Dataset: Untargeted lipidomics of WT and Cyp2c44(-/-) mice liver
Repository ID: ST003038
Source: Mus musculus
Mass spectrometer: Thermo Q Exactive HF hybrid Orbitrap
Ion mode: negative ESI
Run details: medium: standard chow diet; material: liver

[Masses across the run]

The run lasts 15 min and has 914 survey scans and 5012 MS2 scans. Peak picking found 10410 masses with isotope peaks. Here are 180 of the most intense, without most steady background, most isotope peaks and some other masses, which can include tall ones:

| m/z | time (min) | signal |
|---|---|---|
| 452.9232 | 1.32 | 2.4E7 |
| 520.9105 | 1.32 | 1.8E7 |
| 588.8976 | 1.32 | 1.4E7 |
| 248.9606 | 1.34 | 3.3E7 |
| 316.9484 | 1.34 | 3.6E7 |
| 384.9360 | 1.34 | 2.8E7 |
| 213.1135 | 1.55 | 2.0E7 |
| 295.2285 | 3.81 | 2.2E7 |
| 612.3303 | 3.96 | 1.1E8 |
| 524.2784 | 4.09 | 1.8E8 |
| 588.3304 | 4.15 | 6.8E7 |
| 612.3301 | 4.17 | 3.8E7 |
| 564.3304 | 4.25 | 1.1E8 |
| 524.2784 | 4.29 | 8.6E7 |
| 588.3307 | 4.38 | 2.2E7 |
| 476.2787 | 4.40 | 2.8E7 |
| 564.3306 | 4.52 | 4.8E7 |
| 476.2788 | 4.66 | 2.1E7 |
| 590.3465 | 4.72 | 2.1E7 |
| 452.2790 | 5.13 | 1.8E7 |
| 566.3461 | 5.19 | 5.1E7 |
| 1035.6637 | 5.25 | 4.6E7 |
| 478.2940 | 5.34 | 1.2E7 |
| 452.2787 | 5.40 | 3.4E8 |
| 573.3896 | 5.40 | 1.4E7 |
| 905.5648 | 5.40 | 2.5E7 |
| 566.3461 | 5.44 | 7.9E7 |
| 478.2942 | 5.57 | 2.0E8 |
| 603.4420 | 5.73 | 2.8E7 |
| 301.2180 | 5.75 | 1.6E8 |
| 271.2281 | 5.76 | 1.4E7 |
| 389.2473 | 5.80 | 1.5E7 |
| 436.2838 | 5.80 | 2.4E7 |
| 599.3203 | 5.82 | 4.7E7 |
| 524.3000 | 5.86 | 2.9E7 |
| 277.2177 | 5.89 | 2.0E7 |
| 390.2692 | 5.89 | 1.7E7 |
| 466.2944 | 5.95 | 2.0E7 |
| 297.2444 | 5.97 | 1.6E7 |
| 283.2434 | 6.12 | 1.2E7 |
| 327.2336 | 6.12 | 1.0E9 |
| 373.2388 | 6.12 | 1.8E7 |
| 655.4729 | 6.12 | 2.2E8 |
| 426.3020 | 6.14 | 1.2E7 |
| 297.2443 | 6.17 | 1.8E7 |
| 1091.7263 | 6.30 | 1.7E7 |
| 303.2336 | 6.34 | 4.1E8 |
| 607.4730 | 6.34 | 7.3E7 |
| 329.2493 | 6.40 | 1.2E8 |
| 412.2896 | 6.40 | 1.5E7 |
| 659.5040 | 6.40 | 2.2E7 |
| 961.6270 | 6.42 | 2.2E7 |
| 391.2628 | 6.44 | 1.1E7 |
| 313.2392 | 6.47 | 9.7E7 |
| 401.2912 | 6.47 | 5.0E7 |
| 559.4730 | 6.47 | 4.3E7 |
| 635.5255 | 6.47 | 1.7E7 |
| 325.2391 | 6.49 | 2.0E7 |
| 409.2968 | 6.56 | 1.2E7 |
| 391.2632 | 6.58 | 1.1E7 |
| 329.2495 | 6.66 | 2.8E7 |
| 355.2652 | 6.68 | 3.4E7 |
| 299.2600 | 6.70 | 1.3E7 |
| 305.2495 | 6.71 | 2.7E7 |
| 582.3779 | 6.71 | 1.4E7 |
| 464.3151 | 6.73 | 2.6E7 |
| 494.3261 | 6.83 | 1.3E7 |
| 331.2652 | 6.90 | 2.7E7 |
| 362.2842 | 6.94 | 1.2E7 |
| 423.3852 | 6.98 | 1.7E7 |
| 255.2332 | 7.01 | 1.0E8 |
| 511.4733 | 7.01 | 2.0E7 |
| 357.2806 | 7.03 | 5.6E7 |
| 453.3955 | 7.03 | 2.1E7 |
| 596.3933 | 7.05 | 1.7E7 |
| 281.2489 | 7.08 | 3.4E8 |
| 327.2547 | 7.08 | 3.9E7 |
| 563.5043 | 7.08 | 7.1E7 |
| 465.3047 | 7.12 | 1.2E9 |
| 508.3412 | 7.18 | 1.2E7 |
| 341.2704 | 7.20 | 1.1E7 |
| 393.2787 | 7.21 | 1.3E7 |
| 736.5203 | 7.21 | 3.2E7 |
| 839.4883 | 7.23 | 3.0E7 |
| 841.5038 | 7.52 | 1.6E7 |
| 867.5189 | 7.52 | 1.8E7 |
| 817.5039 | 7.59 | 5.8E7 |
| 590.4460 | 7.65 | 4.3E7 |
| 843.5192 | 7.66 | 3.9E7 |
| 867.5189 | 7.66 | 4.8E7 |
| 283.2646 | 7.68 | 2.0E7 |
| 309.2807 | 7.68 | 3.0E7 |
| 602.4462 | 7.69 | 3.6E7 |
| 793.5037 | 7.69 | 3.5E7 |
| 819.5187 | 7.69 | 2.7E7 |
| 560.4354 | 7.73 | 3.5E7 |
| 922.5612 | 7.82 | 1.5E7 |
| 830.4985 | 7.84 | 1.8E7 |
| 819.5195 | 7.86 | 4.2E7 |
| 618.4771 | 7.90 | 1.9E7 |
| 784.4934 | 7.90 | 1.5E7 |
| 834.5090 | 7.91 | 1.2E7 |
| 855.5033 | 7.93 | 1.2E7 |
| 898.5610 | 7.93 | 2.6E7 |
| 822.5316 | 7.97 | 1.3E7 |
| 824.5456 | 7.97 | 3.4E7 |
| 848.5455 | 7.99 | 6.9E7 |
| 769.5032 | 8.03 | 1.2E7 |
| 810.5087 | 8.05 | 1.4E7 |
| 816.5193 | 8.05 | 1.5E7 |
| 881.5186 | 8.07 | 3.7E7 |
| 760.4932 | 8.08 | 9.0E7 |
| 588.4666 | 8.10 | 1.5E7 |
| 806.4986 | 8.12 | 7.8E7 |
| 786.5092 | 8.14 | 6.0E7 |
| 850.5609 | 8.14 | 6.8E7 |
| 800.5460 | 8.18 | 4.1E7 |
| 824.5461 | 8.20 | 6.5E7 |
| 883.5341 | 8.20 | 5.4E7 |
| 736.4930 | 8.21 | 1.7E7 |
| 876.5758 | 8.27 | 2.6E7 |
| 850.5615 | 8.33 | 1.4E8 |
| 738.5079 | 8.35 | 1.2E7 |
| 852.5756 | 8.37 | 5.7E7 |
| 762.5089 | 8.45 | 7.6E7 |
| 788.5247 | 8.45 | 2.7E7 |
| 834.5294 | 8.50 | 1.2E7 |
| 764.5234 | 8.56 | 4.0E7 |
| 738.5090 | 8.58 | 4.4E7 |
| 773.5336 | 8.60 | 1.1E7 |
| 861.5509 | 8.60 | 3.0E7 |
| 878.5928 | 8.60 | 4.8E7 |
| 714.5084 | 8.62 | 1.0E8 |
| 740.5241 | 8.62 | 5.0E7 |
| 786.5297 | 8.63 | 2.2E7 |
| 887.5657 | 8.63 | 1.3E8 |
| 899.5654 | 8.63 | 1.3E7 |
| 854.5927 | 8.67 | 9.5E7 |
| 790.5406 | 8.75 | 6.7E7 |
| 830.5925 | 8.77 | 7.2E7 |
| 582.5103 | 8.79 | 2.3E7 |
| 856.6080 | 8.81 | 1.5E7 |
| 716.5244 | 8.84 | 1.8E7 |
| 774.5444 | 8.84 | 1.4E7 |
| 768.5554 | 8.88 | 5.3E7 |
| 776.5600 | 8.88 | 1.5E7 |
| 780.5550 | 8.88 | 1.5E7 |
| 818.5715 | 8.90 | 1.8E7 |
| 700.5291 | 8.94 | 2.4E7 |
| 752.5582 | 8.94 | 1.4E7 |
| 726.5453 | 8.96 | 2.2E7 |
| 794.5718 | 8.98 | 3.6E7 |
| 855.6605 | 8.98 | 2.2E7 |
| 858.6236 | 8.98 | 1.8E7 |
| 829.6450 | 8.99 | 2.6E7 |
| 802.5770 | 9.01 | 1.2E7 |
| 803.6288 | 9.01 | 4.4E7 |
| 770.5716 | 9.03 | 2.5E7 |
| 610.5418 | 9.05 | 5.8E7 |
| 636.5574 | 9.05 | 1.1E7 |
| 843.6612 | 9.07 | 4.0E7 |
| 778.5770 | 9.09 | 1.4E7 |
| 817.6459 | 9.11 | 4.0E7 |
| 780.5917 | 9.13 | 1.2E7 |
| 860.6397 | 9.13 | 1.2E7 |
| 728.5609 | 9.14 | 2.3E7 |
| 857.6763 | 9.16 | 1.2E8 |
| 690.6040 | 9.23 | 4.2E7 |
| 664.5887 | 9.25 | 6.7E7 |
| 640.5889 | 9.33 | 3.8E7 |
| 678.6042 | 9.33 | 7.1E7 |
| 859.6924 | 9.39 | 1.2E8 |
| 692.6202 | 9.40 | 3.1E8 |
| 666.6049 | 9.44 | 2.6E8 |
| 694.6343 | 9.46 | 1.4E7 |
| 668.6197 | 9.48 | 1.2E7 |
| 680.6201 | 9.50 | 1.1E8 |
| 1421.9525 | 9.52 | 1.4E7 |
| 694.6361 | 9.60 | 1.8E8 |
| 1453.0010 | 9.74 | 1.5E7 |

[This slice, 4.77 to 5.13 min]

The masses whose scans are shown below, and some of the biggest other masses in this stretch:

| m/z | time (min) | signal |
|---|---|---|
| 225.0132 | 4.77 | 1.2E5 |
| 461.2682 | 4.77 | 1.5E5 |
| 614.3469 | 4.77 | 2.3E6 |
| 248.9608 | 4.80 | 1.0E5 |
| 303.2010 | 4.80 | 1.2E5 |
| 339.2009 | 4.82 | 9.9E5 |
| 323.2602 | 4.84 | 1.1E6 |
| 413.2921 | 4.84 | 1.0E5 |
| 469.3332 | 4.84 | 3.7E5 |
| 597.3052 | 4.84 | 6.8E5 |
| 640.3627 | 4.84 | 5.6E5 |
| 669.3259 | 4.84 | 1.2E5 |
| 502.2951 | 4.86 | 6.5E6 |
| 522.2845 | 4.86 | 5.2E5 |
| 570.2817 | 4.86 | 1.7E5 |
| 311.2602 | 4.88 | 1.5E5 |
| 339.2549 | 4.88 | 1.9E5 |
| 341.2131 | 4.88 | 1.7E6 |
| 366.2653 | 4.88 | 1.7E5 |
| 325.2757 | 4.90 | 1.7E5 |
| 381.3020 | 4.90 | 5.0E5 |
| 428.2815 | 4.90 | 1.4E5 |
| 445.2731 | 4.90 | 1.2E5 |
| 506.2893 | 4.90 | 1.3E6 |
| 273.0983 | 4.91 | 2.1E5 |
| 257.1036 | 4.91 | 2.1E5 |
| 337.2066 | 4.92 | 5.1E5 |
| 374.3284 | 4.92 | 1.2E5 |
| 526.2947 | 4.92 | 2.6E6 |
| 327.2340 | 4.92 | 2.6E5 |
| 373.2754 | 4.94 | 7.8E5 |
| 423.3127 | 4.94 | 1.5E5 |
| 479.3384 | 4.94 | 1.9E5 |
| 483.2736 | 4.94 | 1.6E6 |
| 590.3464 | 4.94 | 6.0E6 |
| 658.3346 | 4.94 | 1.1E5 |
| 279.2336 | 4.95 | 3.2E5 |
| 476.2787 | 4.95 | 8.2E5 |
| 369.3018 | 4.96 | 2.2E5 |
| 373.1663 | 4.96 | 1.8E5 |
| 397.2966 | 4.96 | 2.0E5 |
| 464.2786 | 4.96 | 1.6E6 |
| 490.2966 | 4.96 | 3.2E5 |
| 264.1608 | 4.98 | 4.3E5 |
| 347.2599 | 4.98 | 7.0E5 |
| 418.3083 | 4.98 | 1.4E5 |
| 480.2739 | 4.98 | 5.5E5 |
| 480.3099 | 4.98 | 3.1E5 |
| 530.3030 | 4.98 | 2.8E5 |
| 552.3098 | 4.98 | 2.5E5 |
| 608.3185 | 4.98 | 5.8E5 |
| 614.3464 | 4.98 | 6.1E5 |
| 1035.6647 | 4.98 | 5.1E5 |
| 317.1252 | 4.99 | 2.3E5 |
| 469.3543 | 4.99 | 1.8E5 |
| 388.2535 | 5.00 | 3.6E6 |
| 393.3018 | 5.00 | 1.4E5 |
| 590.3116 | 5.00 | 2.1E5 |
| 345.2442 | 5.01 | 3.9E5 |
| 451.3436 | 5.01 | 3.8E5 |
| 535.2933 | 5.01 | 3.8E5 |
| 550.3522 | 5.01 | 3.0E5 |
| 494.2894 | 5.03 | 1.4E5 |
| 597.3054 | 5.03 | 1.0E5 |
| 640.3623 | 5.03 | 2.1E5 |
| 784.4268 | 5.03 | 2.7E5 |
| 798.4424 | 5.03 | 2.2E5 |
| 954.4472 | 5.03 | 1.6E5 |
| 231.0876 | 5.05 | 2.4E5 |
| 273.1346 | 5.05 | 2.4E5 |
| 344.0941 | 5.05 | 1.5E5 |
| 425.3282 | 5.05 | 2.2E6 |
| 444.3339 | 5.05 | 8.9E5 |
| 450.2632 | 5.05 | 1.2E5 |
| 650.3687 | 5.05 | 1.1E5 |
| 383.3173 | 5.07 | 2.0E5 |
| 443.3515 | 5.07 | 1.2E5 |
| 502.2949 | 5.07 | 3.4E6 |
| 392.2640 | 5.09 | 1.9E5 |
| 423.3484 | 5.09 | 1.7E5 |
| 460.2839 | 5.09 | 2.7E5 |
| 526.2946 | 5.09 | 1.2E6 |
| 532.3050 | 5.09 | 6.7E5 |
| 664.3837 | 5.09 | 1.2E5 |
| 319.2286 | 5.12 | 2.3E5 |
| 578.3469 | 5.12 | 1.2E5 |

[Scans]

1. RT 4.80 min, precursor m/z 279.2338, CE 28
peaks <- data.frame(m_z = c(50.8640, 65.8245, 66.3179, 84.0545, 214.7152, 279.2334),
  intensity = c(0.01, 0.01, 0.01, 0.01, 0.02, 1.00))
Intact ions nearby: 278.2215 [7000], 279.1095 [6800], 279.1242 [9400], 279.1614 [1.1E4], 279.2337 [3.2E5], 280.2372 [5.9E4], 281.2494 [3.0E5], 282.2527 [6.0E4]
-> Best ion formula, uncertain: C18H31O2-. A better scan would help confirm this.

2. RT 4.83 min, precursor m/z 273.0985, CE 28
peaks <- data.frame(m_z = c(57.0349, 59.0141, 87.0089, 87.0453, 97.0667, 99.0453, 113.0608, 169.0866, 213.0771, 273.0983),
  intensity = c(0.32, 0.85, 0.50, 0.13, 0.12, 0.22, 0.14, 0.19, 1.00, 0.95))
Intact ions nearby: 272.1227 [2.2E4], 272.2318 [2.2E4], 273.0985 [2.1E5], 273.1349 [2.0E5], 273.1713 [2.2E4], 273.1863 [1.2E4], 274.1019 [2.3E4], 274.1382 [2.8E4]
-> The ion is C12H17O7-.
Peak assignments:
- 273.0983: C12H17O7- precursor
- 213.0771: C10H13O5- loss of C2H4O2
- 169.0866: C9H13O3-
- 113.0608: C6H9O2-
- 99.0453: C5H7O2-
- 97.0667: C6H9O-
- 87.0453: C4H7O2-
- 87.0089: C3H3O3-
- 59.0141: C2H3O2-
- 57.0349: C3H5O-

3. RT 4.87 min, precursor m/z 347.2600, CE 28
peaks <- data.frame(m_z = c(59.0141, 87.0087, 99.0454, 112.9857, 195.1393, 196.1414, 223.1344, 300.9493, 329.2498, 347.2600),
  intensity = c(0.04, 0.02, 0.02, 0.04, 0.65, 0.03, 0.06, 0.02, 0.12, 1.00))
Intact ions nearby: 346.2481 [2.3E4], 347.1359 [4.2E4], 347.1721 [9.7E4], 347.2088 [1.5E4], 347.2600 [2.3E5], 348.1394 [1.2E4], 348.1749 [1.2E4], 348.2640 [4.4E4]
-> A weak lead: FA 22:4;O, C22H36O3, [M-H]-.
Peak assignments:
- 347.2600: C22H35O3- precursor
- 329.2498: C22H33O2- loss of H2O
- 223.1344: C13H19O3-
- 195.1393: C12H19O2-
- 59.0141: C2H3O2-

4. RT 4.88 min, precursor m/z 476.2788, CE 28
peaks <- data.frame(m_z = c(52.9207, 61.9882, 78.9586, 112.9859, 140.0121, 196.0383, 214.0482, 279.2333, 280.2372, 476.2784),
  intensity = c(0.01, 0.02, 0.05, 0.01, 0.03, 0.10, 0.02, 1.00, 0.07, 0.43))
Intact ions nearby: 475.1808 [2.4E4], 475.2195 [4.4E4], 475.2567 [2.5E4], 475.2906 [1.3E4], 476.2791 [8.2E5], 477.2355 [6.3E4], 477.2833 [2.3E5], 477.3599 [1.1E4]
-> Fragments are those of a lysophosphatidylethanolamine. Mass fits LPE 18:2, C23H44NO7P, as [M-H]-.
Peak assignments:
- 476.2784: C23H43NO7P- precursor
- 279.2333: C18H31O2-
- 196.0383: C5H11NO5P-
- 78.9586: O3P-

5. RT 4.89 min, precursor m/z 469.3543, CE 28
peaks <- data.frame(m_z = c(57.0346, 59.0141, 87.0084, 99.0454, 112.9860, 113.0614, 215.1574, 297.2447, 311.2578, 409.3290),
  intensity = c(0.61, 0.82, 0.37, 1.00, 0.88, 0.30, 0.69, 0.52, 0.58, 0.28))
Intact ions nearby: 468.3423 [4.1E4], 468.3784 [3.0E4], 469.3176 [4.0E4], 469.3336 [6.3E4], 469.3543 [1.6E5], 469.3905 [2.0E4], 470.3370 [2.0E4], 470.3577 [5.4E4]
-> Best ion formula, uncertain: C27H49O6-. A better scan would help confirm this. The spectrum may be mixed.

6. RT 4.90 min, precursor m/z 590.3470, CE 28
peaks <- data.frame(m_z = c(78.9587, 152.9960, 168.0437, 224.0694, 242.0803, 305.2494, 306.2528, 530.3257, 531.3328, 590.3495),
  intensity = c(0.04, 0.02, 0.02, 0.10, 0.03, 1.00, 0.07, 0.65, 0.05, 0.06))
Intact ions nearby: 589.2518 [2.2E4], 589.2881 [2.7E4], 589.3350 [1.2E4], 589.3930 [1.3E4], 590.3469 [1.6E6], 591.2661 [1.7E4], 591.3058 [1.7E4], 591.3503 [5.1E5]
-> Lipid: LPC 20:3 (C28H52NO7P, [M+HCOO]-).
Peak assignments:
- 590.3495: C29H53NO9P- precursor
- 530.3257: C27H49NO7P- loss of C2H4O2
- 305.2494: C20H33O2-
- 224.0694: C7H15NO5P-

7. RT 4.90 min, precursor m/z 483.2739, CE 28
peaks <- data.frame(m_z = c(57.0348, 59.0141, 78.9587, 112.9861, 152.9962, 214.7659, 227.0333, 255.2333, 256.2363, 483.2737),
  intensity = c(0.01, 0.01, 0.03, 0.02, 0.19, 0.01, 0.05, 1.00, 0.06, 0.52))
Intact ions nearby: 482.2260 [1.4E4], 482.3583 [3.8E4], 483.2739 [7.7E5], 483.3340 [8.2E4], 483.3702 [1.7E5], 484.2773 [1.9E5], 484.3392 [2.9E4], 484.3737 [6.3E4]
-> Fragments are those of a lysophosphatidylglycerol. Mass fits LPG 16:0, C22H45O9P, as [M-H]-.
Peak assignments:
- 483.2737: C22H44O9P- precursor
- 255.2333: C16H31O2-
- 227.0333: C6H12O7P-
- 152.9962: C3H6O5P-

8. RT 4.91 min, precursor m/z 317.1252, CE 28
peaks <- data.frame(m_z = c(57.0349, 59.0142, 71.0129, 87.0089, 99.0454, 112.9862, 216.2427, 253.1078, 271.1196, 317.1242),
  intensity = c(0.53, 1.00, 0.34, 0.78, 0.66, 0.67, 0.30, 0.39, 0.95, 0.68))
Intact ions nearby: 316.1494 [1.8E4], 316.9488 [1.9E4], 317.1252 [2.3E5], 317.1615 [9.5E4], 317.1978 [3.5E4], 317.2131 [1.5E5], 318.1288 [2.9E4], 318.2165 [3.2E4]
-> The ion is C14H21O8-.
Peak assignments:
- 317.1242: C14H21O8- precursor
- 271.1196: C13H19O6- loss of CH2O2
- 253.1078: C13H17O5- loss of CH2O2 + H2O
- 99.0454: C5H7O2-
- 87.0089: C3H3O3-
- 59.0142: C2H3O2-
- 57.0349: C3H5O-

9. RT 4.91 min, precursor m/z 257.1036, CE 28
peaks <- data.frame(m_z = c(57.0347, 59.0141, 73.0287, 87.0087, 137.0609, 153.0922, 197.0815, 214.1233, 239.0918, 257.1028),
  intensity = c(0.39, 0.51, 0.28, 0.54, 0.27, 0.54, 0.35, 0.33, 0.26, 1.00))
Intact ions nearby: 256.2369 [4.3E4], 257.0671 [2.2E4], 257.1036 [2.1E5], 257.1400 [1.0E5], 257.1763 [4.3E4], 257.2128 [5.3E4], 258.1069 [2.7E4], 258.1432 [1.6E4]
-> The ion is C12H17O6-.
Peak assignments:
- 257.1028: C12H17O6- precursor
- 197.0815: C10H13O4- loss of C2H4O2
- 153.0922: C9H13O2-
- 137.0609: C8H9O2-
- 87.0087: C3H3O3-
- 73.0287: C3H5O2-
- 59.0141: C2H3O2-
- 57.0347: C3H5O-

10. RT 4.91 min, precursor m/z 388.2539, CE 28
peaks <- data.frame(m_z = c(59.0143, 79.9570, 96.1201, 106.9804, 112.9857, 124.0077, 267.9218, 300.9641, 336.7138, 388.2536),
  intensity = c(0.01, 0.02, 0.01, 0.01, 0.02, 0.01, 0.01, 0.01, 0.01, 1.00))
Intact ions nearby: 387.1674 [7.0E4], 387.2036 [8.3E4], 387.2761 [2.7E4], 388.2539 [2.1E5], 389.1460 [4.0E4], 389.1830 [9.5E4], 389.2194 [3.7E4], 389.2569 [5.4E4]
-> A weak lead: FA 18:1 amide of taurine, C20H39NO4S, [M-H]-.

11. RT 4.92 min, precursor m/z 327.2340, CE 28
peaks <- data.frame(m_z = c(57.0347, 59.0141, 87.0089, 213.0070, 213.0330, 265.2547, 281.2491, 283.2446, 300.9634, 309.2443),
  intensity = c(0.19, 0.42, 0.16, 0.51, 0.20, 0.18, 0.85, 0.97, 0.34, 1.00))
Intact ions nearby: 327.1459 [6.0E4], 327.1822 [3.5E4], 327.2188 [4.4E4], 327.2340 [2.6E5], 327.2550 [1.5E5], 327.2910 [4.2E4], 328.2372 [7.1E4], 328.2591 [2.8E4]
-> Best ion formula, uncertain: C22H31O2-. The spectrum may be mixed.

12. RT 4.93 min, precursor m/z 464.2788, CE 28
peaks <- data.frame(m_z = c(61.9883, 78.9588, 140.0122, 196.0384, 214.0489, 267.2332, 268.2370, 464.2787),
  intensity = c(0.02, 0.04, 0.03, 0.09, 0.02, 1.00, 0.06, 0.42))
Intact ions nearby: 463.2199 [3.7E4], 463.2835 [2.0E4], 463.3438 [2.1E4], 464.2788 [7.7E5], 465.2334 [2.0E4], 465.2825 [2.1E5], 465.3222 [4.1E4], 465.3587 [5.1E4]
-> LPE 17:1, C22H44NO7P, [M-H]-; lysophosphatidylethanolamine by its class-specific fragments.
Peak assignments:
- 464.2787: C22H43NO7P- precursor
- 267.2332: C17H31O2-
- 196.0384: C5H11NO5P-
- 78.9588: O3P-

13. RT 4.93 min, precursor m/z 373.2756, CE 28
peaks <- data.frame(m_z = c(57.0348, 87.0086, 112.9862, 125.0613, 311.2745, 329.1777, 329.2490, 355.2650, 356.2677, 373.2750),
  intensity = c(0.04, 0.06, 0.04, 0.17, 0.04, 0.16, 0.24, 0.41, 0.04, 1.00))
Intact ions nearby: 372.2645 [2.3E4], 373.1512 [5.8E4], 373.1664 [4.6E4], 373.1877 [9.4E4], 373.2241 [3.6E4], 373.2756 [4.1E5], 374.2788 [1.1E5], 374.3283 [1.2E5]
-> Best ion formula, uncertain: C24H37O3-.
Peak assignments:
- 373.2750: C24H37O3- precursor
- 355.2650: C24H35O2- loss of H2O
- 329.2490: C22H33O2- loss of C2H4O
- 311.2745: C23H35- loss of CH2O3
- 125.0613: C7H9O2-
- 87.0086: C3H3O3-
- 57.0348: C3H5O-

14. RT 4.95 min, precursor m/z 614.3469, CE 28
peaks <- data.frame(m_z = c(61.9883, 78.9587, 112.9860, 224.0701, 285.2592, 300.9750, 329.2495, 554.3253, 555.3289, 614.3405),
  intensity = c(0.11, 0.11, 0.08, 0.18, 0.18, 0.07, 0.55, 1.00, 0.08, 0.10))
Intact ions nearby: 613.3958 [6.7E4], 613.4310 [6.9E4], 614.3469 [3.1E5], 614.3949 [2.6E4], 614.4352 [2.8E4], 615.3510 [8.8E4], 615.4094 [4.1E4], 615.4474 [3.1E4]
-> Level 3: LPC 22:5 | C30H52NO7P | [M+HCOO]-. Double-bond position and branching are not determined.
Peak assignments:
- 614.3405: C31H53NO9P- precursor
- 554.3253: C29H49NO7P- loss of C2H4O2
- 329.2495: C22H33O2-
- 300.9750: C10H6O9P-
- 285.2592: C21H33-
- 224.0701: C7H15NO5P-
- 78.9587: O3P-

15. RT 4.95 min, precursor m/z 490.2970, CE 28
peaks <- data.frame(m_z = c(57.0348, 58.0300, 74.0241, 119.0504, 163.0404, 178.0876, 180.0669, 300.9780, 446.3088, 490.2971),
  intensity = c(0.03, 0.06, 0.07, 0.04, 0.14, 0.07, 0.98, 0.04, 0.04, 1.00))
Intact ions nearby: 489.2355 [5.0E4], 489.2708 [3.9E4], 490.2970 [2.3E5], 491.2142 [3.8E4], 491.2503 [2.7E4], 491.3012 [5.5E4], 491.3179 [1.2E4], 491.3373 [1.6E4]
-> Likely formula C31H41NO4 ([M-H]-, ion C31H40NO4-). Class: Carboxylic acids and derivatives.
Peak assignments:
- 490.2971: C31H40NO4- precursor
- 180.0669: C9H10NO3-
- 178.0876: C10H12NO2-
- 163.0404: C9H7O3-
- 74.0241: C2H4NO2-
- 58.0300: C2H4NO-

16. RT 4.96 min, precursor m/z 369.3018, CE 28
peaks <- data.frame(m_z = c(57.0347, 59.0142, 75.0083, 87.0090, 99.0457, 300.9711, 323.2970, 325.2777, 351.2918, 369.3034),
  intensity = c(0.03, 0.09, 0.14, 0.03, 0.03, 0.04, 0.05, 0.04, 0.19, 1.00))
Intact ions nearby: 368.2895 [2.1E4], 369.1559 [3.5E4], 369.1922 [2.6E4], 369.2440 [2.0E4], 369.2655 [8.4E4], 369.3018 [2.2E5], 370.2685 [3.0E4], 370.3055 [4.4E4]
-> The ion is C22H41O4-.
Peak assignments:
- 369.3034: C22H41O4- precursor
- 351.2918: C22H39O3- loss of H2O
- 323.2970: C21H39O2- loss of CH2O2
- 99.0457: C5H7O2-
- 87.0090: C3H3O3-
- 75.0083: C2H3O3-
- 59.0142: C2H3O2-
- 57.0347: C3H5O-

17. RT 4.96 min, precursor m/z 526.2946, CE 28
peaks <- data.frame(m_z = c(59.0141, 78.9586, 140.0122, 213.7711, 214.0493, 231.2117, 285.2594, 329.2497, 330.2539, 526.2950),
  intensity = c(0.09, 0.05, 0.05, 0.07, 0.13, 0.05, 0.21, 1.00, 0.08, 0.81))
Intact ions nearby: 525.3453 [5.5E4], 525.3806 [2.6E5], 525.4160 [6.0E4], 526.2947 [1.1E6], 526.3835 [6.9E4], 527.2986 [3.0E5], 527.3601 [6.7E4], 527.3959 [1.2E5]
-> Level 3: LPE 22:5 | C27H46NO7P | [M-H]-.
Peak assignments:
- 526.2950: C27H45NO7P- precursor
- 329.2497: C22H33O2-
- 285.2594: C21H33-
- 231.2117: C17H27-
- 214.0493: C5H13NO6P-
- 140.0122: C2H7NO4P-
- 78.9586: O3P-
- 59.0141: C2H3O2-

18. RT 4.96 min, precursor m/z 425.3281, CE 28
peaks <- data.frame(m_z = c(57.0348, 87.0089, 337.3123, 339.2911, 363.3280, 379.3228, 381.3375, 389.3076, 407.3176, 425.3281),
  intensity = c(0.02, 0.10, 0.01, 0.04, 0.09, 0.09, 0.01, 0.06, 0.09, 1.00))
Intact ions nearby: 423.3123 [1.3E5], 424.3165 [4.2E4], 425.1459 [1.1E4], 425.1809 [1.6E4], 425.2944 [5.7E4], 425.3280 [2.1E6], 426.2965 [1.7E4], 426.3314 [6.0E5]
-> The ion is C25H45O5-.
Peak assignments:
- 425.3281: C25H45O5- precursor
- 407.3176: C25H43O4- loss of H2O
- 389.3076: C25H41O3- loss of 2 H2O
- 381.3375: C24H45O3- loss of CO2
- 379.3228: C24H43O3- loss of CH2O2
- 363.3280: C24H43O2- loss of CH2O3
- 339.2911: C21H39O3- loss of C4H6O2
- 337.3123: C22H41O2- loss of C3H4O3
- 87.0089: C3H3O3-
- 57.0348: C3H5O-

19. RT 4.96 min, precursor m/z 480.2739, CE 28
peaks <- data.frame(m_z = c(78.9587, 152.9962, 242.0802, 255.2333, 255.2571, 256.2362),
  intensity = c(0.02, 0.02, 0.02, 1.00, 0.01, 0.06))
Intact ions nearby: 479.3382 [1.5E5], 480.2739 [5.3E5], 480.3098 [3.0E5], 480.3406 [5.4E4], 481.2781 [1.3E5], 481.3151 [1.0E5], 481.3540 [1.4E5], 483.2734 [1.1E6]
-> Likely formula C22H44NO8P ([M-H]-, ion C22H43NO8P-). Class: Glycerophospholipids.
Peak assignments:
- 255.2333: C16H31O2-
Ranked candidates for C22H44NO8P [M-H]-:
- 0.10 CCCCCCCCCCCCCCCC(=O)OCC(O)COP(=O)(O)OCCNC=O (in silico)
- 0.07 CCCCCCCCCCCCCCCC(=O)OCC(COP(=O)(O)OCCN)OC=O (in silico)
- 0.83 other

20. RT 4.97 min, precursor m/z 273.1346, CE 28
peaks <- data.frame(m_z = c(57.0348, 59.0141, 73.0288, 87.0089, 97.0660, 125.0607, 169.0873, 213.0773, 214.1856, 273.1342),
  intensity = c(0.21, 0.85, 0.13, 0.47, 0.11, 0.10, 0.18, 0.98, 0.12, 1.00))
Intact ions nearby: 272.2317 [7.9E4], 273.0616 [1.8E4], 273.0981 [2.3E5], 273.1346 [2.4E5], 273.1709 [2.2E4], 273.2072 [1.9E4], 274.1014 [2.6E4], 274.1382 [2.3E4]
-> The ion is C13H21O6-.
Peak assignments:
- 273.1342: C13H21O6- precursor
- 213.0773: C10H13O5- loss of C3H8O
- 169.0873: C9H13O3-
- 125.0607: C7H9O2-
- 97.0660: C6H9O-
- 87.0089: C3H3O3-
- 73.0288: C3H5O2-
- 59.0141: C2H3O2-
- 57.0348: C3H5O-

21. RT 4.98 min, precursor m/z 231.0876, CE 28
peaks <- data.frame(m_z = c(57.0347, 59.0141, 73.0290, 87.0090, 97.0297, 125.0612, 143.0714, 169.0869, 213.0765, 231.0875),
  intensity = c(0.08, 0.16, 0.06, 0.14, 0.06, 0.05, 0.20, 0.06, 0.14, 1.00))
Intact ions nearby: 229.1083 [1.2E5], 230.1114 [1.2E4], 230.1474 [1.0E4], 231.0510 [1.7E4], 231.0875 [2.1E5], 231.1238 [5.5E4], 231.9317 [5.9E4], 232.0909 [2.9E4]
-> The ion is C10H15O6-.
Peak assignments:
- 231.0875: C10H15O6- precursor
- 213.0765: C10H13O5- loss of H2O
- 169.0869: C9H13O3- loss of CH2O3
- 143.0714: C7H11O3- loss of C3H4O3
- 125.0612: C7H9O2-
- 97.0297: C5H5O2-
- 87.0090: C3H3O3-
- 73.0290: C3H5O2-
- 59.0141: C2H3O2-
- 57.0347: C3H5O-

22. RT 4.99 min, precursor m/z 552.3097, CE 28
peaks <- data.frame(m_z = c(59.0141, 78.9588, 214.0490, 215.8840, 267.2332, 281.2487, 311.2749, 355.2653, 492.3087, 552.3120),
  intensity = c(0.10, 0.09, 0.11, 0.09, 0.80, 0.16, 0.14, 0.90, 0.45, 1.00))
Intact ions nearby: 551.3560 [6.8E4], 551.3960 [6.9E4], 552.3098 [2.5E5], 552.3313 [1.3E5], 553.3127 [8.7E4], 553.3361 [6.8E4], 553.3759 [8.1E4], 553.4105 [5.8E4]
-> Lipid: LPE 24:6 (C29H48NO7P, [M-H]-). The chain is known only by its carbons and double bonds.
Peak assignments:
- 552.3120: C29H47NO7P- precursor
- 355.2653: C24H35O2-
- 311.2749: C23H35-
- 281.2487: C18H33O2-
- 267.2332: C17H31O2-
- 214.0490: C5H13NO6P-
- 78.9588: O3P-
- 59.0141: C2H3O2-

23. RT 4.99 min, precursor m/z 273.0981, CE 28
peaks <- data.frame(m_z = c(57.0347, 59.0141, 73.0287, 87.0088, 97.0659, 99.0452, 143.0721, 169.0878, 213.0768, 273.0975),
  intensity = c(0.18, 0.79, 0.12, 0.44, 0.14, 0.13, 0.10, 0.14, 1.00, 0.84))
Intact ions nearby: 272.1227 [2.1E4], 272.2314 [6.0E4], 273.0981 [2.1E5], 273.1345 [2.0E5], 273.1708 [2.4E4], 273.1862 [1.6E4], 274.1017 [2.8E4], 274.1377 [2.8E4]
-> The ion is C12H17O7-.
Peak assignments:
- 273.0975: C12H17O7- precursor
- 213.0768: C10H13O5- loss of C2H4O2
- 169.0878: C9H13O3-
- 143.0721: C7H11O3-
- 99.0452: C5H7O2-
- 97.0659: C6H9O-
- 87.0088: C3H3O3-
- 73.0287: C3H5O2-
- 59.0141: C2H3O2-
- 57.0347: C3H5O-

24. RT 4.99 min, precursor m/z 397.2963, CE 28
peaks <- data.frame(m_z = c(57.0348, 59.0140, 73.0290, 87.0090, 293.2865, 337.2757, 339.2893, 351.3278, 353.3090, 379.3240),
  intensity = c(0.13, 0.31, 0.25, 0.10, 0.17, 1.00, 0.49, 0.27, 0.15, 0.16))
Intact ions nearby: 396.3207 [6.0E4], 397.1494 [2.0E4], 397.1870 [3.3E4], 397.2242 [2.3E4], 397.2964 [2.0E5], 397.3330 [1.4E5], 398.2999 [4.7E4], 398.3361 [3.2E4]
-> The ion is C23H41O5-.
Peak assignments:
- 337.2757: C21H37O3- loss of C2H4O2
- 293.2865: C20H37O-
- 87.0090: C3H3O3-
- 73.0290: C3H5O2-
- 59.0140: C2H3O2-
- 57.0348: C3H5O-

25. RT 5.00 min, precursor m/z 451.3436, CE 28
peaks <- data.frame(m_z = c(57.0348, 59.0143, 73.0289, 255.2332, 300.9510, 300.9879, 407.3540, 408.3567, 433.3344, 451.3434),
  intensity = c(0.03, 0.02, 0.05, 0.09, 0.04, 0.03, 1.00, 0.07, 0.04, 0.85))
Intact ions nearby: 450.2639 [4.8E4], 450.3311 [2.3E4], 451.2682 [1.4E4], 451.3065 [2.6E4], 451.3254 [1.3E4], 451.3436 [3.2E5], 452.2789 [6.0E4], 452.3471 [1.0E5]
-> The ion is C27H47O5-.
Peak assignments:
- 451.3434: C27H47O5- precursor
- 407.3540: C26H47O3- loss of CO2
- 255.2332: C16H31O2-
- 73.0289: C3H5O2-

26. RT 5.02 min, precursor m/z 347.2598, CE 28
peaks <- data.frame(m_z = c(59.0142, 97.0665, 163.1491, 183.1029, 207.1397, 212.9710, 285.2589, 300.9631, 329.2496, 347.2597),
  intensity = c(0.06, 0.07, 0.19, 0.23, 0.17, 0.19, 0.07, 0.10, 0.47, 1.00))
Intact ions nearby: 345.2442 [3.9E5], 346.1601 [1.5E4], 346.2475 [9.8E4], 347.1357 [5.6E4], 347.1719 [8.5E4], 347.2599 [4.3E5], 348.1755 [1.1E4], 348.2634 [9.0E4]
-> Probably FA 22:4;O, C22H36O3, as [M-H]-.
Peak assignments:
- 347.2597: C22H35O3- precursor
- 329.2496: C22H33O2- loss of H2O
- 285.2589: C21H33- loss of CH2O3
- 207.1397: C13H19O2-
- 183.1029: C10H15O3-
- 163.1491: C12H19-
- 97.0665: C6H9O-
- 59.0142: C2H3O2-

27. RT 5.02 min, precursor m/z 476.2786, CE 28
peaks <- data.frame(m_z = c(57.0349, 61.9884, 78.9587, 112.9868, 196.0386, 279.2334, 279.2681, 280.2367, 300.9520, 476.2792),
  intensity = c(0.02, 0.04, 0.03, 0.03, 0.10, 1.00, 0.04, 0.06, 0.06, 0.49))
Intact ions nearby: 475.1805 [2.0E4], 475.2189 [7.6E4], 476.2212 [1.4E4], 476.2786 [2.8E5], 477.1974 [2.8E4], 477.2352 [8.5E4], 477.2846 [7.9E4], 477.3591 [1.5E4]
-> LPE 18:2, C23H44NO7P, [M-H]-; lysophosphatidylethanolamine by its class-specific fragments.
Peak assignments:
- 476.2792: C23H43NO7P- precursor
- 279.2334: C18H31O2-
- 196.0386: C5H11NO5P-

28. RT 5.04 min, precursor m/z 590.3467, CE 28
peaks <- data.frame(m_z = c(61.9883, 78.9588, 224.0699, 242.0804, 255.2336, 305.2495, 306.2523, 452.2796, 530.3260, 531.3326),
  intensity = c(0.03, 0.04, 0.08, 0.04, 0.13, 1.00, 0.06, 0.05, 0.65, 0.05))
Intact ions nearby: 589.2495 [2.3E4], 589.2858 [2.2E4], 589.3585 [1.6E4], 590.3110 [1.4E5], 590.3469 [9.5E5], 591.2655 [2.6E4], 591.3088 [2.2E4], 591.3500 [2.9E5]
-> Lipid: LPC 20:3 (C28H52NO7P, [M+HCOO]-).
Peak assignments:
- 530.3260: C27H49NO7P- loss of C2H4O2
- 305.2495: C20H33O2-
- 255.2336: C16H31O2-
- 224.0699: C7H15NO5P-

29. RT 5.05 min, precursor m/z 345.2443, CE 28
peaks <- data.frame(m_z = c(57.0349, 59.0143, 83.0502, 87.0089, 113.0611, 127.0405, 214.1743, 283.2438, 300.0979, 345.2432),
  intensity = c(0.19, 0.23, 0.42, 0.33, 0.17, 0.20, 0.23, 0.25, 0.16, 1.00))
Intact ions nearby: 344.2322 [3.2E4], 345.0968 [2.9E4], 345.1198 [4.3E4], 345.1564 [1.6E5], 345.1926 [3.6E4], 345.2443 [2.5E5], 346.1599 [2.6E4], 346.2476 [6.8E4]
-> A weak lead: FA 22:5;O, C22H34O3, [M-H]-. The spectrum may be mixed.
Peak assignments:
- 345.2432: C22H33O3- precursor
- 283.2438: C21H31- loss of CH2O3
- 127.0405: C6H7O3-
- 113.0611: C6H9O2-
- 87.0089: C3H3O3-
- 83.0502: C5H7O-
- 59.0143: C2H3O2-
- 57.0349: C3H5O-

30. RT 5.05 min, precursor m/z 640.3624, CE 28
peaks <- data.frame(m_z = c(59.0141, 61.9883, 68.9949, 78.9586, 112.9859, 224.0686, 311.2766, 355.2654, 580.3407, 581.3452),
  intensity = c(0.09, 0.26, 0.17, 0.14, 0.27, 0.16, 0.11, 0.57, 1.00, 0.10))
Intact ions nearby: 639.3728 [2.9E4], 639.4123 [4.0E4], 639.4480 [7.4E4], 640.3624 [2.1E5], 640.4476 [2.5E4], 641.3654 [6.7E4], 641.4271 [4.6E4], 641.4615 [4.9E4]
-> LPC 24:6, C32H54NO7P, [M+HCOO]-; lysophosphatidylcholine by its class-specific fragments. Double-bond position and branching are not determined.
Peak assignments:
- 580.3407: C31H51NO7P- loss of C2H4O2
- 355.2654: C24H35O2-
- 224.0686: C11H12O5-•
- 78.9586: O3P-
- 59.0141: C2H3O2-

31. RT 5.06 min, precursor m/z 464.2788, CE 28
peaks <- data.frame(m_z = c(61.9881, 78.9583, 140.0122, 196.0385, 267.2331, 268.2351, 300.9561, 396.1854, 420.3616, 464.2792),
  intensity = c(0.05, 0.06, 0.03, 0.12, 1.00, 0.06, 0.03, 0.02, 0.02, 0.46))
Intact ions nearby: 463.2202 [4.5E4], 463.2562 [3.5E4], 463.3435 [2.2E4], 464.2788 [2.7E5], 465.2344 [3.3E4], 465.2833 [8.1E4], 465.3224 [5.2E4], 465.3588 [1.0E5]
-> Lipid: LPE 17:1 (C22H44NO7P, [M-H]-). The chain is known only by its carbons and double bonds.
Peak assignments:
- 464.2792: C22H43NO7P- precursor
- 267.2331: C17H31O2-
- 196.0385: C5H11NO5P-
- 78.9583: O3P-

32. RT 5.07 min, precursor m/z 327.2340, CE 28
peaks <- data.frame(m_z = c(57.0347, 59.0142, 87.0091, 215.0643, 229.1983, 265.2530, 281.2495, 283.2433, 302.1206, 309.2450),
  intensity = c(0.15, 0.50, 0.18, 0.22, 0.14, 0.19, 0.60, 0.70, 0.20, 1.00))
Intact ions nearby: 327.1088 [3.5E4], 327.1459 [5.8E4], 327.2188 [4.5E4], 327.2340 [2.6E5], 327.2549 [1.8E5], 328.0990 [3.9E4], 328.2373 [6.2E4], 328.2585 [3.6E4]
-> Best ion formula, uncertain: C22H31O2-. The spectrum may be mixed.

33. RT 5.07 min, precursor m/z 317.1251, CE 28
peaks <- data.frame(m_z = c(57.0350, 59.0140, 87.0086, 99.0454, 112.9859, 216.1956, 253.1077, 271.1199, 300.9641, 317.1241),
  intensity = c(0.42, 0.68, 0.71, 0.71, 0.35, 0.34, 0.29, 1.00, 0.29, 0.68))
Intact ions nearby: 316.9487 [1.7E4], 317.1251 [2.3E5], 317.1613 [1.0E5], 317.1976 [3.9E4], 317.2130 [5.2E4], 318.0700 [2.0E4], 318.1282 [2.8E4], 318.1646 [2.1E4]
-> The ion is C14H21O8-.
Peak assignments:
- 317.1241: C14H21O8- precursor
- 271.1199: C13H19O6- loss of CH2O2
- 253.1077: C13H17O5- loss of CH2O2 + H2O
- 99.0454: C5H7O2-
- 87.0086: C3H3O3-
- 59.0140: C2H3O2-
- 57.0350: C3H5O-

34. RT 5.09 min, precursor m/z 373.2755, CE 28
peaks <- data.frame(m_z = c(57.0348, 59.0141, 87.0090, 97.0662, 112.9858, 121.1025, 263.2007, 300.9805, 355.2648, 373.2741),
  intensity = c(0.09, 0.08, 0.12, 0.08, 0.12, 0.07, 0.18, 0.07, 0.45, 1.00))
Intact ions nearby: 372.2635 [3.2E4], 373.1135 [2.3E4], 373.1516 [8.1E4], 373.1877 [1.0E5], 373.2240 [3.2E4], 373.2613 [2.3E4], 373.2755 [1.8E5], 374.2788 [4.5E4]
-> The ion is C24H37O3-.
Peak assignments:
- 373.2741: C24H37O3- precursor
- 355.2648: C24H35O2- loss of H2O
- 121.1025: C9H13-
- 97.0662: C6H9O-
- 87.0090: C3H3O3-
- 59.0141: C2H3O2-
- 57.0348: C3H5O-

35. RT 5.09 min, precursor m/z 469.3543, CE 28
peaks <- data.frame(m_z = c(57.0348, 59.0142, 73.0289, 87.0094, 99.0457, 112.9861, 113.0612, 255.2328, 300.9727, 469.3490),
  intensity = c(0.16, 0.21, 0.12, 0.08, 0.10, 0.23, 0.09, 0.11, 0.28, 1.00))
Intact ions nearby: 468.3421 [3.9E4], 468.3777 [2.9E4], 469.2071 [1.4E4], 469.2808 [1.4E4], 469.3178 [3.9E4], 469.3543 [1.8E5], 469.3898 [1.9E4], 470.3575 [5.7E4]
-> Low-mass fragments fit 113.0612 C6H9O2-, 99.0457 C5H7O2-, 87.0094 C3H3O3-, 73.0289 C3H5O2-, 59.0142 C2H3O2-, 57.0348 C3H5O-.

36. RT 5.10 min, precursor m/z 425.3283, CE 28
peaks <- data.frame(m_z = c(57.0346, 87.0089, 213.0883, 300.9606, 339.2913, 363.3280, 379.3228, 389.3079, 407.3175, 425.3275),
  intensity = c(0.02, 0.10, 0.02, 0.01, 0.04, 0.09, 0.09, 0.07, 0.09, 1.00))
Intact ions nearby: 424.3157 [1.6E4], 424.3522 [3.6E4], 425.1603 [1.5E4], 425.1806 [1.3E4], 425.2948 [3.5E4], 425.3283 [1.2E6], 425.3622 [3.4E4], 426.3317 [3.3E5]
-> The ion is C25H45O5-.
Peak assignments:
- 425.3275: C25H45O5- precursor
- 407.3175: C25H43O4- loss of H2O
- 389.3079: C25H41O3- loss of 2 H2O
- 379.3228: C24H43O3- loss of CH2O2
- 363.3280: C24H43O2- loss of CH2O3
- 339.2913: C21H39O3- loss of C4H6O2
- 87.0089: C3H3O3-
- 57.0346: C3H5O-

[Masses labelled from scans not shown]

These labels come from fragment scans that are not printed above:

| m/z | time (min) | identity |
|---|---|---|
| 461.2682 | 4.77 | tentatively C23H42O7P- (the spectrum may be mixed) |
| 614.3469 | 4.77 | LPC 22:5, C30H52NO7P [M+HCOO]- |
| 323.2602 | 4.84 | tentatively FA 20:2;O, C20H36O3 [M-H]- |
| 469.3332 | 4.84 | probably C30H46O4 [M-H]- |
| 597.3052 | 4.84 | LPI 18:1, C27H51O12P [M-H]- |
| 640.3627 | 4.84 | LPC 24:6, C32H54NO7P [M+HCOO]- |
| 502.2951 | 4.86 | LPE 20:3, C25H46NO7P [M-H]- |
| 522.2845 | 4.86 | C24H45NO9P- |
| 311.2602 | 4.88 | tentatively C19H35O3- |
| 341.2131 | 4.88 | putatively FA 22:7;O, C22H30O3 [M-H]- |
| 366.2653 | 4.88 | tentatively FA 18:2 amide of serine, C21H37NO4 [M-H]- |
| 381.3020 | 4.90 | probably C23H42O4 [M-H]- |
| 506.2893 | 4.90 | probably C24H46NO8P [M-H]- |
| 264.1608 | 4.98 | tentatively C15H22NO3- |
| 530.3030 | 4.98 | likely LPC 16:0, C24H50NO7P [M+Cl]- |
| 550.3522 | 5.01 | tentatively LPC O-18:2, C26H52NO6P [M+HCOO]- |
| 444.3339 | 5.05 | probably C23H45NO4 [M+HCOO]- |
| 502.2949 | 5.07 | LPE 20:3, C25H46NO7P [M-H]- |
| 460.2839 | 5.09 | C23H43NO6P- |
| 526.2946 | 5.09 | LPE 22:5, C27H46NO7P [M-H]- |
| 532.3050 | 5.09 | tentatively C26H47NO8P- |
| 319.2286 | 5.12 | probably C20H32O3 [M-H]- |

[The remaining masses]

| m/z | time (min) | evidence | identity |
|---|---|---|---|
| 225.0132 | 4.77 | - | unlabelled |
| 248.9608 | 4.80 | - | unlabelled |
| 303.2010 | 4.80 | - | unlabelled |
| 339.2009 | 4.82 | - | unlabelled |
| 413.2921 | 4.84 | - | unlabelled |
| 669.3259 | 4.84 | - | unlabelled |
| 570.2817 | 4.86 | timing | probably [M-H+HCOONa]- of the molecule that gives 502.2951 (LPE 20:3) |
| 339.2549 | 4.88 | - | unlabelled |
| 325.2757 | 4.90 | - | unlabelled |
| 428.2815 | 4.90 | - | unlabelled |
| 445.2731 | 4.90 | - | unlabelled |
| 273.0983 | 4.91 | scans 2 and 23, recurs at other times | C12H17O7- (perhaps background, or a peak's tail) |
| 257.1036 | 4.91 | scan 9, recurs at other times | C12H17O6- (perhaps background, or a peak's tail) |
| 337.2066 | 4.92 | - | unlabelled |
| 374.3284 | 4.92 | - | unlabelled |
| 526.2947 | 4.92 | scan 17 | LPE 22:5, C27H46NO7P [M-H]- |
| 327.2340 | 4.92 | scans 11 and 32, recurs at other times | tentatively C22H31O2- (the spectrum may be mixed) (perhaps background, or a peak's tail) |
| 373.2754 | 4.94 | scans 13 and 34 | tentatively C24H37O3- |
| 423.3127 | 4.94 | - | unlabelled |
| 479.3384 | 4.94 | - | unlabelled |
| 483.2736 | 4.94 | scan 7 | LPG 16:0, C22H45O9P [M-H]- |
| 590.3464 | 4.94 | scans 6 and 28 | LPC 20:3, C28H52NO7P [M+HCOO]- |
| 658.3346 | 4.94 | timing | probably [M+HCOO+HCOONa]- of the molecule that gives 590.3464 (LPC 20:3) |
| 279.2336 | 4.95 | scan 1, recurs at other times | tentatively C18H31O2- (perhaps background, or a peak's tail) |
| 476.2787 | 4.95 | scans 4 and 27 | LPE 18:2, C23H44NO7P [M-H]- |
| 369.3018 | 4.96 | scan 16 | C22H41O4- |
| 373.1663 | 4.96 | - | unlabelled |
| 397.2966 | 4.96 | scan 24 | C23H41O5- |
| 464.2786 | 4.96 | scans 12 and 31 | LPE 17:1, C22H44NO7P [M-H]- |
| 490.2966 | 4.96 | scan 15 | probably C31H41NO4 [M-H]- |
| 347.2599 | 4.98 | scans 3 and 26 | likely FA 22:4;O, C22H36O3 [M-H]- |
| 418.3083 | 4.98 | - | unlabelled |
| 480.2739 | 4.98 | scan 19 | probably C22H44NO8P [M-H]- |
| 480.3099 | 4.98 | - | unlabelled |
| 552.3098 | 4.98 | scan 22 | LPE 24:6, C29H48NO7P [M-H]- |
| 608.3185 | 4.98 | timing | probably [M+CF3COO]- of the molecule that gives 530.3030 (likely LPC 16:0) |
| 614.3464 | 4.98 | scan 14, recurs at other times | LPC 22:5, C30H52NO7P [M+HCOO]- (perhaps background, or a peak's tail) |
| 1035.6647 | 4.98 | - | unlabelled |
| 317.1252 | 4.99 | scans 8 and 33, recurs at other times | C14H21O8- (perhaps background, or a peak's tail) |
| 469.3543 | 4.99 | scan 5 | tentatively C27H49O6- (the spectrum may be mixed) |
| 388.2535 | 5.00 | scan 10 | tentatively FA 18:1 amide of taurine, C20H39NO4S [M-H]- |
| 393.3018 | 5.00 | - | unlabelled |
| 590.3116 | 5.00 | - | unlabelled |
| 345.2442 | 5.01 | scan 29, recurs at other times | tentatively FA 22:5;O, C22H34O3 [M-H]- (the spectrum may be mixed) (perhaps background, or a peak's tail) |
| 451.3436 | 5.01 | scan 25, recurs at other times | C27H47O5- (perhaps background, or a peak's tail) |
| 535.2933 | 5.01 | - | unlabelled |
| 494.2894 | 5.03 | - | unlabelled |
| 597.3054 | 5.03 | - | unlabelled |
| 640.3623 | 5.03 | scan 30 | LPC 24:6, C32H54NO7P [M+HCOO]- |
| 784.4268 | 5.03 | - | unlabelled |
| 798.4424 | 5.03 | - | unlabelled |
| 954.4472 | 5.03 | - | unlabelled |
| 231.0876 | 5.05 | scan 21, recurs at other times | C10H15O6- (perhaps background, or a peak's tail) |
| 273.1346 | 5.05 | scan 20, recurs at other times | C13H21O6- (perhaps background, or a peak's tail) |
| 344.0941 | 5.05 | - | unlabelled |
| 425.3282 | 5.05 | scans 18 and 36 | C25H45O5- |
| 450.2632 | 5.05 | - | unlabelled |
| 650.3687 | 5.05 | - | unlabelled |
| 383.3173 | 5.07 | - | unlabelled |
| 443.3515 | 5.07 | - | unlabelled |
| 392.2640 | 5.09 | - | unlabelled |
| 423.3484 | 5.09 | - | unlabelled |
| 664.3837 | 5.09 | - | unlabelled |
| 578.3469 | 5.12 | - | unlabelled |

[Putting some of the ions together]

- At 4.86 min, 2 masses probably come from one molecule, LPE 20:3 (C25H46NO7P): 502.2951 [M-H]- and 570.2817 [M-H+HCOONa]-.
- At 4.94 min, 2 masses probably come from one molecule, LPC 20:3 (C28H52NO7P): 590.3464 [M+HCOO]- and 658.3346 [M+HCOO+HCOONa]-.
- At 4.98 min, 2 masses probably come from one molecule, likely LPC 16:0 (C24H50NO7P): 530.3030 [M+Cl]- and 608.3185 [M+CF3COO]-.